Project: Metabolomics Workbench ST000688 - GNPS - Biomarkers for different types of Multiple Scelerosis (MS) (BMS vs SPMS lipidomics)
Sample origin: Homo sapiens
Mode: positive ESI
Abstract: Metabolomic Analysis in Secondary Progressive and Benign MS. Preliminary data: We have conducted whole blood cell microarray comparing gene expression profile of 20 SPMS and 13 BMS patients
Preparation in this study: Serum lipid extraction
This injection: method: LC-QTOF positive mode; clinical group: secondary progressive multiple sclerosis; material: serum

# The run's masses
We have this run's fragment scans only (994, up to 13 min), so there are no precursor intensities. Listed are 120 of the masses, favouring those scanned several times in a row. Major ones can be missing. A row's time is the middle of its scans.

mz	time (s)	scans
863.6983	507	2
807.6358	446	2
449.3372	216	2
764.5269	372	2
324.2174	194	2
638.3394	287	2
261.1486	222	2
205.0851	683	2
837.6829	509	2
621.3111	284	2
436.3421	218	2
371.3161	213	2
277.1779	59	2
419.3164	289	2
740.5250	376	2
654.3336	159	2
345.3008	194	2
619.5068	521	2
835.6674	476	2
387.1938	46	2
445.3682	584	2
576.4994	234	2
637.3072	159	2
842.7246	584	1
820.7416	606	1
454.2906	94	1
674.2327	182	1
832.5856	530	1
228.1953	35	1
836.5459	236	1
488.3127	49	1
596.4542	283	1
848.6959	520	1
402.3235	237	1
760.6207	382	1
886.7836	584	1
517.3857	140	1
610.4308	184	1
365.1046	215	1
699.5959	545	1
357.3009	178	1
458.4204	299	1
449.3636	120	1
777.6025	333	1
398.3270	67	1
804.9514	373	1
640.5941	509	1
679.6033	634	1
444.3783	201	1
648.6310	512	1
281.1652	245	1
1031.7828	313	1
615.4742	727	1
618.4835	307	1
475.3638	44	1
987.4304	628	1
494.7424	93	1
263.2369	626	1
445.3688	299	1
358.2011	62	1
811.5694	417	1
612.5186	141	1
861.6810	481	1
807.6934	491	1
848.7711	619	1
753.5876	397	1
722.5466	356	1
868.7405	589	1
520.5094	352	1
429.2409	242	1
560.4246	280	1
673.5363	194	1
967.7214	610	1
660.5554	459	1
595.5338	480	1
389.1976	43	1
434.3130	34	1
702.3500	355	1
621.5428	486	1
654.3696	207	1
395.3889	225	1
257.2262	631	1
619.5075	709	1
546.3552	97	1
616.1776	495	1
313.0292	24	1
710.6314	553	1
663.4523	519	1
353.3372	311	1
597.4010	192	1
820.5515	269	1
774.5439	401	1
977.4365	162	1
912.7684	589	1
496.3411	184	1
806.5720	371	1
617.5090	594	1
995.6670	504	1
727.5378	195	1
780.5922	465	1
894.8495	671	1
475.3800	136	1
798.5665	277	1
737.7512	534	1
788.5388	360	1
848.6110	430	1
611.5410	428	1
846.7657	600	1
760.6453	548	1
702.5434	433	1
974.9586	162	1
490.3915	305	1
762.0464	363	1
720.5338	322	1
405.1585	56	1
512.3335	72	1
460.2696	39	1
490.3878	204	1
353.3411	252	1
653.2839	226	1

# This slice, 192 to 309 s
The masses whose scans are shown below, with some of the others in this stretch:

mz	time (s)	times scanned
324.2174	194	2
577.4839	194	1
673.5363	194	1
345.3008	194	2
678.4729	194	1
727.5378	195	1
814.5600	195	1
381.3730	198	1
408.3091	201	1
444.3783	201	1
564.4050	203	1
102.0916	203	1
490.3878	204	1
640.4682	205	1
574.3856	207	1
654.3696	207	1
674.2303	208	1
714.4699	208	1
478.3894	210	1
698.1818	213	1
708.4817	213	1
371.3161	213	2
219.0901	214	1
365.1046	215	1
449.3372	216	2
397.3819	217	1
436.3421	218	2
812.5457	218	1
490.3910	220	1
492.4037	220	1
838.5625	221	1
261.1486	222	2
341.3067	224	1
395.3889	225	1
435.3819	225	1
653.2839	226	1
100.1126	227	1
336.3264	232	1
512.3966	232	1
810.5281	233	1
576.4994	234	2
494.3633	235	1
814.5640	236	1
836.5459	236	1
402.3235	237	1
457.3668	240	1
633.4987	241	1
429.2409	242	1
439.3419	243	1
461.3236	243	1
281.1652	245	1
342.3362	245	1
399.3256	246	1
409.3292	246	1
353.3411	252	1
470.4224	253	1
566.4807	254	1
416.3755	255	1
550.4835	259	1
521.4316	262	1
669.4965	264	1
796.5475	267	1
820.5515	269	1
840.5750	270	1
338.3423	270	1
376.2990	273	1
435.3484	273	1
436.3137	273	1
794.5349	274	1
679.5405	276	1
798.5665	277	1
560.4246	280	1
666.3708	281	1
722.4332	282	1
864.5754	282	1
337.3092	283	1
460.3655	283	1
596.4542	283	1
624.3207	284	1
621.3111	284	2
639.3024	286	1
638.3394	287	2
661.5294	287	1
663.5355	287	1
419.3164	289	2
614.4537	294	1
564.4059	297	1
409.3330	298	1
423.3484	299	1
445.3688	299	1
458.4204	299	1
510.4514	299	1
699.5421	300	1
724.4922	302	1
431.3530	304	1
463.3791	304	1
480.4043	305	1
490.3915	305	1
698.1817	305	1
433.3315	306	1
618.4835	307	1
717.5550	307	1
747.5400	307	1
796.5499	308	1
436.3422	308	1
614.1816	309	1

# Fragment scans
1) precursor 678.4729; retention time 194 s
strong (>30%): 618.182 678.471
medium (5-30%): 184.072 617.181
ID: Ion formula probably C35H69NO9P+. Much of the strong signal is not assigned to this ion.

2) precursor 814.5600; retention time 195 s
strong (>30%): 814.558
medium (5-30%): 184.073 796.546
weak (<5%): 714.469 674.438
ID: Likely formula C44H80NO10P ([M+H]+, ion C44H81NO10P+). Class: Glycerophospholipids.
Peaks: 184.073 = C5H15NO4P+; 674.438 = C35H65NO9P+; 714.469 = C38H69NO9P+; 796.546 = C44H79NO9P+ (H2O lost); 814.558 = C44H81NO10P+ (precursor)

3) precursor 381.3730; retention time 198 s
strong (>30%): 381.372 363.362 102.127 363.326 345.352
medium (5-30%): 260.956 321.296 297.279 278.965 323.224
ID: Ion formula probably C25H49O2+.

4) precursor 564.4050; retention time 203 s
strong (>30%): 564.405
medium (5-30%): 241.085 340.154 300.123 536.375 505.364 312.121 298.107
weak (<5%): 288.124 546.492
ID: Tentative formulas, best first: C36H54NO4+ 0.82. Under C36H54NO4+: assigned ions: 536.375 C34H50NO4+, 505.364 C34H49O3+, 340.154 C20H22NO4+, 312.121 C18H18NO4+, 300.123 C17H18NO4+, 298.107 C17H16NO4+, 288.124 C16H18NO4+, 241.085 C15H13O3+.

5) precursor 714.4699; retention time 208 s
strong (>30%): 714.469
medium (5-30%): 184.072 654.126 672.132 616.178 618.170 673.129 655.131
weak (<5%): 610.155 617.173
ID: Probably PS 32:2, C38H70NO10P, as [M+H-H2O]+.

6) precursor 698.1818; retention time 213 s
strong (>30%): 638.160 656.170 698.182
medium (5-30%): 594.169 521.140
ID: Neutral losses: C2H2O to 656.170, C2H4O2 to 638.160.

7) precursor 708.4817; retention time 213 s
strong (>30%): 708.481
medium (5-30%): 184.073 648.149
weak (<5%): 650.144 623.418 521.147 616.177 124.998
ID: Probably PS 30:0, C36H70NO10P, as [M+H]+.
Peaks: 184.073 = C5H15NO4P+; 708.481 = C36H71NO10P+ (precursor)

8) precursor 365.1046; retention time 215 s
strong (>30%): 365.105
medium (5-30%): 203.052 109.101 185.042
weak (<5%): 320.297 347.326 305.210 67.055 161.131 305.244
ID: Likely formula C12H22O11 ([M+Na]+, ion C12H22NaO11+).
Peaks: 109.101 = C8H13+; 185.042 = C6H10NaO5+; 203.052 = C6H12NaO6+; 365.105 = C12H22NaO11+ (precursor)

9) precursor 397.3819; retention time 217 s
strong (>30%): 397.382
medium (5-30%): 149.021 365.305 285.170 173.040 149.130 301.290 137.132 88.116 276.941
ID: Fragments with one fitting formula: 137.132 C10H17+.

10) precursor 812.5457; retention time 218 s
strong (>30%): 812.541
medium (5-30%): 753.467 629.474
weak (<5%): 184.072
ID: Ion formula probably C42H80NNaO10P+. Class: Glycerophospholipids. Another ion of the same compound would help confirm this.
Peaks: 753.467 = C39H71NaO10P+ (C3H9N lost); 812.541 = C42H80NNaO10P+ (precursor)

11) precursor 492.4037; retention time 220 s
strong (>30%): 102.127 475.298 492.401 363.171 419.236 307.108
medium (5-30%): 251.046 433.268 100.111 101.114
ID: Fragments with one fitting formula: 102.127 C6H16N+, 100.111 C6H14N+.

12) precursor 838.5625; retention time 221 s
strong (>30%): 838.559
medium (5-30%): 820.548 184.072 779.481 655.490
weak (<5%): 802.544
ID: Likely formula C46H80NO10P ([M+H]+, ion C46H81NO10P+). Class: Glycerophospholipids.
Peaks: 184.072 = C5H15NO4P+; 779.481 = C43H72O10P+ (C3H9N lost); 820.548 = C46H79NO9P+ (H2O lost); 838.559 = C46H81NO10P+ (precursor)

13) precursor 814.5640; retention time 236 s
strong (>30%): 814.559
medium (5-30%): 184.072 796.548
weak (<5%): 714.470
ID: Ion formula probably C44H81NO10P+. Class: Glycerophospholipids.
Peaks: 184.072 = C5H15NO4P+; 714.470 = C38H69NO9P+; 796.548 = C44H79NO9P+ (H2O lost); 814.559 = C44H81NO10P+ (precursor)

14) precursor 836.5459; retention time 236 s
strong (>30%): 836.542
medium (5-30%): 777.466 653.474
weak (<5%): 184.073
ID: Probably PC 36:4;O2, C44H80NO10P, as [M+Na]+. Another ion of the same compound would help confirm this.
Peaks: 777.466 = C41H71NaO10P+ (C3H9N lost); 836.542 = C44H80NNaO10P+ (precursor)

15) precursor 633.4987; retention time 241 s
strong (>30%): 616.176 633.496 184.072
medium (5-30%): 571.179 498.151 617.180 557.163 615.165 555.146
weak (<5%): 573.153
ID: Ion formula C34H70N2O6P+; adduct and structure open.

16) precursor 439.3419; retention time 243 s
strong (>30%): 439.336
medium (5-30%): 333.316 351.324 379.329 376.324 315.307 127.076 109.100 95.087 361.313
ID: Fragments with one fitting formula: 127.076 C7H11O2+.

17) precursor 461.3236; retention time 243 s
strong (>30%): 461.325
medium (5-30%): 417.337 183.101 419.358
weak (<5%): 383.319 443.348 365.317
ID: Ion formula C26H46NaO5+; adduct and structure open. Another ion of the same compound would help confirm this.

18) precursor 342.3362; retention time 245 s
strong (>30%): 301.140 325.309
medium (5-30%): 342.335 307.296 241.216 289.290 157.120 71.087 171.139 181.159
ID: Ion formula probably C21H44NO2+. Another ion of the same compound would help confirm this.

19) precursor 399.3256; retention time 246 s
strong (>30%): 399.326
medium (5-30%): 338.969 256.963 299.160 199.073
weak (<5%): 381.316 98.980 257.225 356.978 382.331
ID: Ion formula probably C27H43O2+.

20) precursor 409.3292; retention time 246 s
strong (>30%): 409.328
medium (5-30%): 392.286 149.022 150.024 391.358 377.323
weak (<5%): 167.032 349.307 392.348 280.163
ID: Neutral losses: C2H4O2 to 349.307.

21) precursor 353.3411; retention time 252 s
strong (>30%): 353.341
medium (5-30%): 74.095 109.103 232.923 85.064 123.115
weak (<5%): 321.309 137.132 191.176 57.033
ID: Ion formula C23H45O2+; adduct and structure open.

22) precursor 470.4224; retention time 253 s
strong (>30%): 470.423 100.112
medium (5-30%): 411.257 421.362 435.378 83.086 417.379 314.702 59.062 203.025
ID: Fragments with one fitting formula: 100.112 C6H14N+. Tentative formulas, best first: C28H56NO4+ 0.15.

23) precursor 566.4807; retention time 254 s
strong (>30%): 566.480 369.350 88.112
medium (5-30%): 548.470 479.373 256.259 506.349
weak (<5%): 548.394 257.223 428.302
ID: Neutral losses: H2O to 548.470. Fragments with one fitting formula: 88.112 C5H14N+.

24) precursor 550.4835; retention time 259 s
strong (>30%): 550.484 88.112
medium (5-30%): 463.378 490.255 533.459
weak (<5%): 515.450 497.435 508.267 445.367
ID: Tentative formulas, best first: C34H64NO4+ 0.74. Under C34H64NO4+: fragment formulas: 497.435 C34H57O2+, 463.378 C29H51O4+.

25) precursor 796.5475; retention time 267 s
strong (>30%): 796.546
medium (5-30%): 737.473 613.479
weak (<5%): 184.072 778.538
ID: Ion formula probably C44H79NO9P+. A better scan would help confirm this.
Peaks: 184.072 = C5H15NO4P+; 737.473 = C41H70O9P+ (C3H9N lost); 778.538 = C44H77NO8P+ (H2O lost); 796.546 = C44H79NO9P+ (precursor)

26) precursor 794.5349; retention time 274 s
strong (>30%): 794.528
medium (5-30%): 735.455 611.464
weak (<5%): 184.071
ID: Probably PC 34:3;O, C42H78NO9P, as [M+Na]+.
Peaks: 735.455 = C39H69NaO9P+ (C3H9N lost); 794.528 = C42H78NNaO9P+ (precursor)

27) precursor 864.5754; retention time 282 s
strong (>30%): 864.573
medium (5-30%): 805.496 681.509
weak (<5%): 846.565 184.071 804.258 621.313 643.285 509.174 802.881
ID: Ion formula probably C46H84NNaO10P+. Class: Glycerophospholipids.
Peaks: 621.313 = C31H51NaO9P+; 805.496 = C43H75NaO10P+ (C3H9N lost); 846.565 = C46H82NNaO9P+ (H2O lost); 864.573 = C46H84NNaO10P+ (precursor)

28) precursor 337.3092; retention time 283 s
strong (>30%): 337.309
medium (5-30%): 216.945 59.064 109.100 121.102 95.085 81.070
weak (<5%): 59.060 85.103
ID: Fragments with one fitting formula: 109.100 C8H13+, 95.085 C7H11+, 81.070 C6H9+, 59.060 C2H7N2+.

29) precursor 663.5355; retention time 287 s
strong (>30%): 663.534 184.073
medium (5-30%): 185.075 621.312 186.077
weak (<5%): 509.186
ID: Lipid SM 31:1;O2 (C36H73N2O6P, [M+H]+); chains and positions are not fixed. What was isolated is the M+2 isotope of that ion.

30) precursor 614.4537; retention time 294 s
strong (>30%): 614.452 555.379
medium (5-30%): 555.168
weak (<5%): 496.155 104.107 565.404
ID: Neutral losses: C3H9N to 555.379. Fragments with one fitting formula: 104.107 C5H14NO+.

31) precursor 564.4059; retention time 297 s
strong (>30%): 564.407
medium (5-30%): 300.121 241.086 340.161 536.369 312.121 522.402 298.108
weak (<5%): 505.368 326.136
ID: Not annotated.

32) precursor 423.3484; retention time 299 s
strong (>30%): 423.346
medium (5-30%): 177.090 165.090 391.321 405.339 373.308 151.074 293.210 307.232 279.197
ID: Neutral losses: CH4O to 391.321. Tentative formulas, best first: C26H47O4+ 0.92. Under C26H47O4+: assigned product ions: 391.321 C25H43O3+, 373.308 C25H41O2+, 293.210 C18H29O3+, 177.090 C11H13O2+, 165.090 C10H13O2+.

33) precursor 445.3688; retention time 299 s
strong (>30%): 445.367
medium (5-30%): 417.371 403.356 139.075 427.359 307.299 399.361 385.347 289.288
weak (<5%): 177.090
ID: Ion formula C29H49O3+; adduct and structure open.
Peaks: 139.075 = C8H11O2+; 177.090 = C11H13O2+; 289.288 = C21H37+; 307.299 = C21H39O+; 385.347 = C27H45O+ (C2H4O2 lost); 399.361 = C28H47O+ (CH2O2 lost); 403.356 = C27H47O2+ (C2H2O lost); 417.371 = C28H49O2+ (CO lost); 427.359 = C29H47O2+ (H2O lost); 445.367 = C29H49O3+ (precursor)

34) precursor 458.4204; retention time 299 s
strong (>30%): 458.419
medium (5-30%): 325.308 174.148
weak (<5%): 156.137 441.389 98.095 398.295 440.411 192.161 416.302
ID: Likely formula C27H55NO4 ([M+H]+, ion C27H56NO4+). Class: Fatty Acyls.
Peaks: 98.095 = C6H12N+; 156.137 = C9H18NO+; 174.148 = C9H20NO2+; 325.308 = C21H41O2+; 440.411 = C27H54NO3+ (H2O lost); 458.419 = C27H56NO4+ (precursor)
Structure candidates for C27H55NO4 [M+H]+, most likely first: CCCCCCCCCCCCCCCCCC(=O)OC(C)CN(CC(C)O)CC(C)O (in silico) (10%); other (90%)

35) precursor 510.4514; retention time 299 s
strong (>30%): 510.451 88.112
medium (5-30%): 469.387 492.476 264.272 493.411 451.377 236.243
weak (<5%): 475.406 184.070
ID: Fragments with one fitting formula: 88.112 C5H14N+. Tentative formulas, best first: C31H60NO4+ 0.24.

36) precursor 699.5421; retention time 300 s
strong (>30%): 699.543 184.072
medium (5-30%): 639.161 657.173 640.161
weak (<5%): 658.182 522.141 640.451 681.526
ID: SM 34:3;O2, C39H75N2O6P, [M+H]+; sphingomyelin by its class-specific fragments.
Peaks: 184.072 = C5H15NO4P+; 699.543 = C39H76N2O6P+ (precursor)

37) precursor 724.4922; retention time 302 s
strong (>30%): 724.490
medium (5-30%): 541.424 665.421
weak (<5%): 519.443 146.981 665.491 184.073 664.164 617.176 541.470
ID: Likely formula C38H72NO8P ([M+Na]+, ion C38H72NNaO8P+). Class: Glycerophospholipids.
Peaks: 146.981 = C2H5NaO4P+; 724.490 = C38H72NNaO8P+ (precursor)

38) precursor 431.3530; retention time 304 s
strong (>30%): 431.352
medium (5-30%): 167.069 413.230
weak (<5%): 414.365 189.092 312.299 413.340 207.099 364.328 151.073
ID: Neutral losses: H2O to 413.340. Tentative formulas, best first: C28H47O3+ 0.71. Under C28H47O3+: assigned product ions: 413.340 C28H45O2+, 167.069 C9H11O3+.

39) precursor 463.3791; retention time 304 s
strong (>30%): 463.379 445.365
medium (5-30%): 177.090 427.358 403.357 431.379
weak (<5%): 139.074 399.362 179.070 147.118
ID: Ion formula C29H51O4+; adduct and structure open.
Peaks: 139.074 = C8H11O2+; 177.090 = C11H13O2+; 179.070 = C10H11O3+; 399.362 = C28H47O+ (CH2O2 + H2O lost); 403.357 = C27H47O2+ (C2H4O2 lost); 427.358 = C29H47O2+ (2 H2O lost); 445.365 = C29H49O3+ (H2O lost); 463.379 = C29H51O4+ (precursor)

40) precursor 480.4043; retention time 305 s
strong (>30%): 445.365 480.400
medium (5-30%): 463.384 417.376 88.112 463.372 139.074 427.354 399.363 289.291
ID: Ion formula C29H54NO4+; adduct and structure open. Another ion of the same compound would help confirm this.
Peaks: 139.074 = C8H11O2+; 399.363 = C28H47O+; 427.354 = C29H47O2+ (2 H2O + NH3 lost); 445.365 = C29H49O3+ (H2O + NH3 lost); 480.400 = C29H54NO4+ (precursor)

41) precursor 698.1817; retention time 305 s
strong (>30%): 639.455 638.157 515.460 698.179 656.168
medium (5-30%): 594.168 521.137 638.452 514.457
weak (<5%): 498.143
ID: Neutral losses: C2H2O to 656.168, C2H4O2 to 638.157.

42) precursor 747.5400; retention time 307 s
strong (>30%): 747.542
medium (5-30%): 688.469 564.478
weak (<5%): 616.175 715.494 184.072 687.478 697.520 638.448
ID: Likely formula C41H77N2O6P ([M+Na]+, ion C41H77N2NaO6P+). Class: Sphingolipids.
Peaks: 564.478 = C38H62NO2+; 638.448 = C34H66NNaO6P+; 687.478 = C38H69N2NaO5P+ (C3H8O lost); 688.469 = C38H68NNaO6P+ (C3H9N lost); 697.520 = C37H75N2NaO6P+ (C4H2 lost); 747.542 = C41H77N2NaO6P+ (precursor)

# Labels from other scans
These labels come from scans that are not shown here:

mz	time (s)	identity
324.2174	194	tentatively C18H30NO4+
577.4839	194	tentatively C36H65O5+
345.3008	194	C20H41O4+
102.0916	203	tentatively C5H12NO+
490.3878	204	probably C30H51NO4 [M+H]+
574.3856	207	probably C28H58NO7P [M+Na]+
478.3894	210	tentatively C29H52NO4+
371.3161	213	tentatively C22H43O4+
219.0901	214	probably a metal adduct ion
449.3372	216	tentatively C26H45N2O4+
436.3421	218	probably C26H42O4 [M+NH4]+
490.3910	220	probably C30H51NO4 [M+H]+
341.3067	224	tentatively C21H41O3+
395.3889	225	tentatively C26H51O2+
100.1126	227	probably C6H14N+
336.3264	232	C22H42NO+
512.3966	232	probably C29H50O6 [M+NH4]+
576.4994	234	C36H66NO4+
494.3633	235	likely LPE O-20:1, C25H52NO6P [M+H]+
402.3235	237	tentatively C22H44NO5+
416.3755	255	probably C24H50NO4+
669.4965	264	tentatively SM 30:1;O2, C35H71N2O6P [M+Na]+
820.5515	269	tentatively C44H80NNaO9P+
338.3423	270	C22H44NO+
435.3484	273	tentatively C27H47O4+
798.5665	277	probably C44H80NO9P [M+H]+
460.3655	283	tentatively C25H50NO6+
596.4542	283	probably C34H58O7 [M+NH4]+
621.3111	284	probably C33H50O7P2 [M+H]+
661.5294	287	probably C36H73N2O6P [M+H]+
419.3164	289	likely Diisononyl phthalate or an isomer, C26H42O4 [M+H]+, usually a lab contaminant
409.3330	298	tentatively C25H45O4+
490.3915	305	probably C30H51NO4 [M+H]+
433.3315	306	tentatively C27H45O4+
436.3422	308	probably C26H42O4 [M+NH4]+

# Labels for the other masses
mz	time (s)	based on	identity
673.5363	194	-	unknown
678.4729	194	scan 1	tentatively C35H69NO9P+ (the spectrum may be mixed)
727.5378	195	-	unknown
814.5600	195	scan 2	probably C44H80NO10P [M+H]+
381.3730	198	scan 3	tentatively C25H49O2+
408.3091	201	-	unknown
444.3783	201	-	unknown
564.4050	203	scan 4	unknown
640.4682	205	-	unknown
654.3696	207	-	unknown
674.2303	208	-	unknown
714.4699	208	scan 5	likely PS 32:2, C38H70NO10P [M+H-H2O]+
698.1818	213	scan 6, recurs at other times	unknown (perhaps background, or a peak's tail)
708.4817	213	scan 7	likely PS 30:0, C36H70NO10P [M+H]+
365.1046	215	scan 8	probably C12H22O11 [M+Na]+
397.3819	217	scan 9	unknown
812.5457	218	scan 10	tentatively C42H80NNaO10P+
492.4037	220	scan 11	unknown
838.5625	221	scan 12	probably C46H80NO10P [M+H]+
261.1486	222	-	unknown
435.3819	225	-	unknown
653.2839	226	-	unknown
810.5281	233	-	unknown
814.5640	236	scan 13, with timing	probably [M+H]+ of the molecule that gives 836.5459 (likely PC 36:4;O2)
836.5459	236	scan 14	likely PC 36:4;O2, C44H80NO10P [M+Na]+
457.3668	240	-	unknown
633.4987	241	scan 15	probably C34H70N2O6P+
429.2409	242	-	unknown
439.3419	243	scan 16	unknown
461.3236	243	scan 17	probably C26H46NaO5+
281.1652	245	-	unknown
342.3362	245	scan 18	tentatively C21H44NO2+
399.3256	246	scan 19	tentatively C27H43O2+
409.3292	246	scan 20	unknown
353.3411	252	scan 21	probably C23H45O2+
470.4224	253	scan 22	unknown
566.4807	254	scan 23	unknown
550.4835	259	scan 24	unknown
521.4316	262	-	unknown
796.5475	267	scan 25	tentatively C44H79NO9P+
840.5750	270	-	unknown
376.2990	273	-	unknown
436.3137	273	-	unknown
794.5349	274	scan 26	likely PC 34:3;O, C42H78NO9P [M+Na]+
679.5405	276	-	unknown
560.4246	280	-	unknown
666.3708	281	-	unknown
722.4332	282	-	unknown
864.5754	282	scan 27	tentatively C46H84NNaO10P+
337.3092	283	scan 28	unknown
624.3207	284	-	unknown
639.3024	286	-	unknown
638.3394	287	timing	probably [M+NH4]+ of the molecule that gives 621.3111 (C33H50O7P2)
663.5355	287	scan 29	perhaps an isotope peak of C36H74N2O6P+
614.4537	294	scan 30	unknown
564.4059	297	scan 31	unknown
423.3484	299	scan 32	unknown
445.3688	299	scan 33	C29H49O3+
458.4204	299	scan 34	probably C27H55NO4 [M+H]+
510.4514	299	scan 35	unknown
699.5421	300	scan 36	SM 34:3;O2, C39H75N2O6P [M+H]+
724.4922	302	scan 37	probably C38H72NO8P [M+Na]+
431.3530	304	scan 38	unknown
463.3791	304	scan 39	C29H51O4+
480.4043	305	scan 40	probably C29H54NO4+
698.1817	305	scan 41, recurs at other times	unknown (perhaps background, or a peak's tail)
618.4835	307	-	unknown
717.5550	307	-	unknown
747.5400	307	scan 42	probably C41H77N2O6P [M+Na]+
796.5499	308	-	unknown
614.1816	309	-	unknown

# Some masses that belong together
- At 236 s, 2 masses probably come from one molecule, likely PC 36:4;O2 (C44H80NO10P): 836.5459 [M+Na]+ and 814.5640 [M+H]+.
- At 284 s, 2 masses probably come from one molecule, C33H50O7P2: 621.3111 [M+H]+ and 638.3394 [M+NH4]+.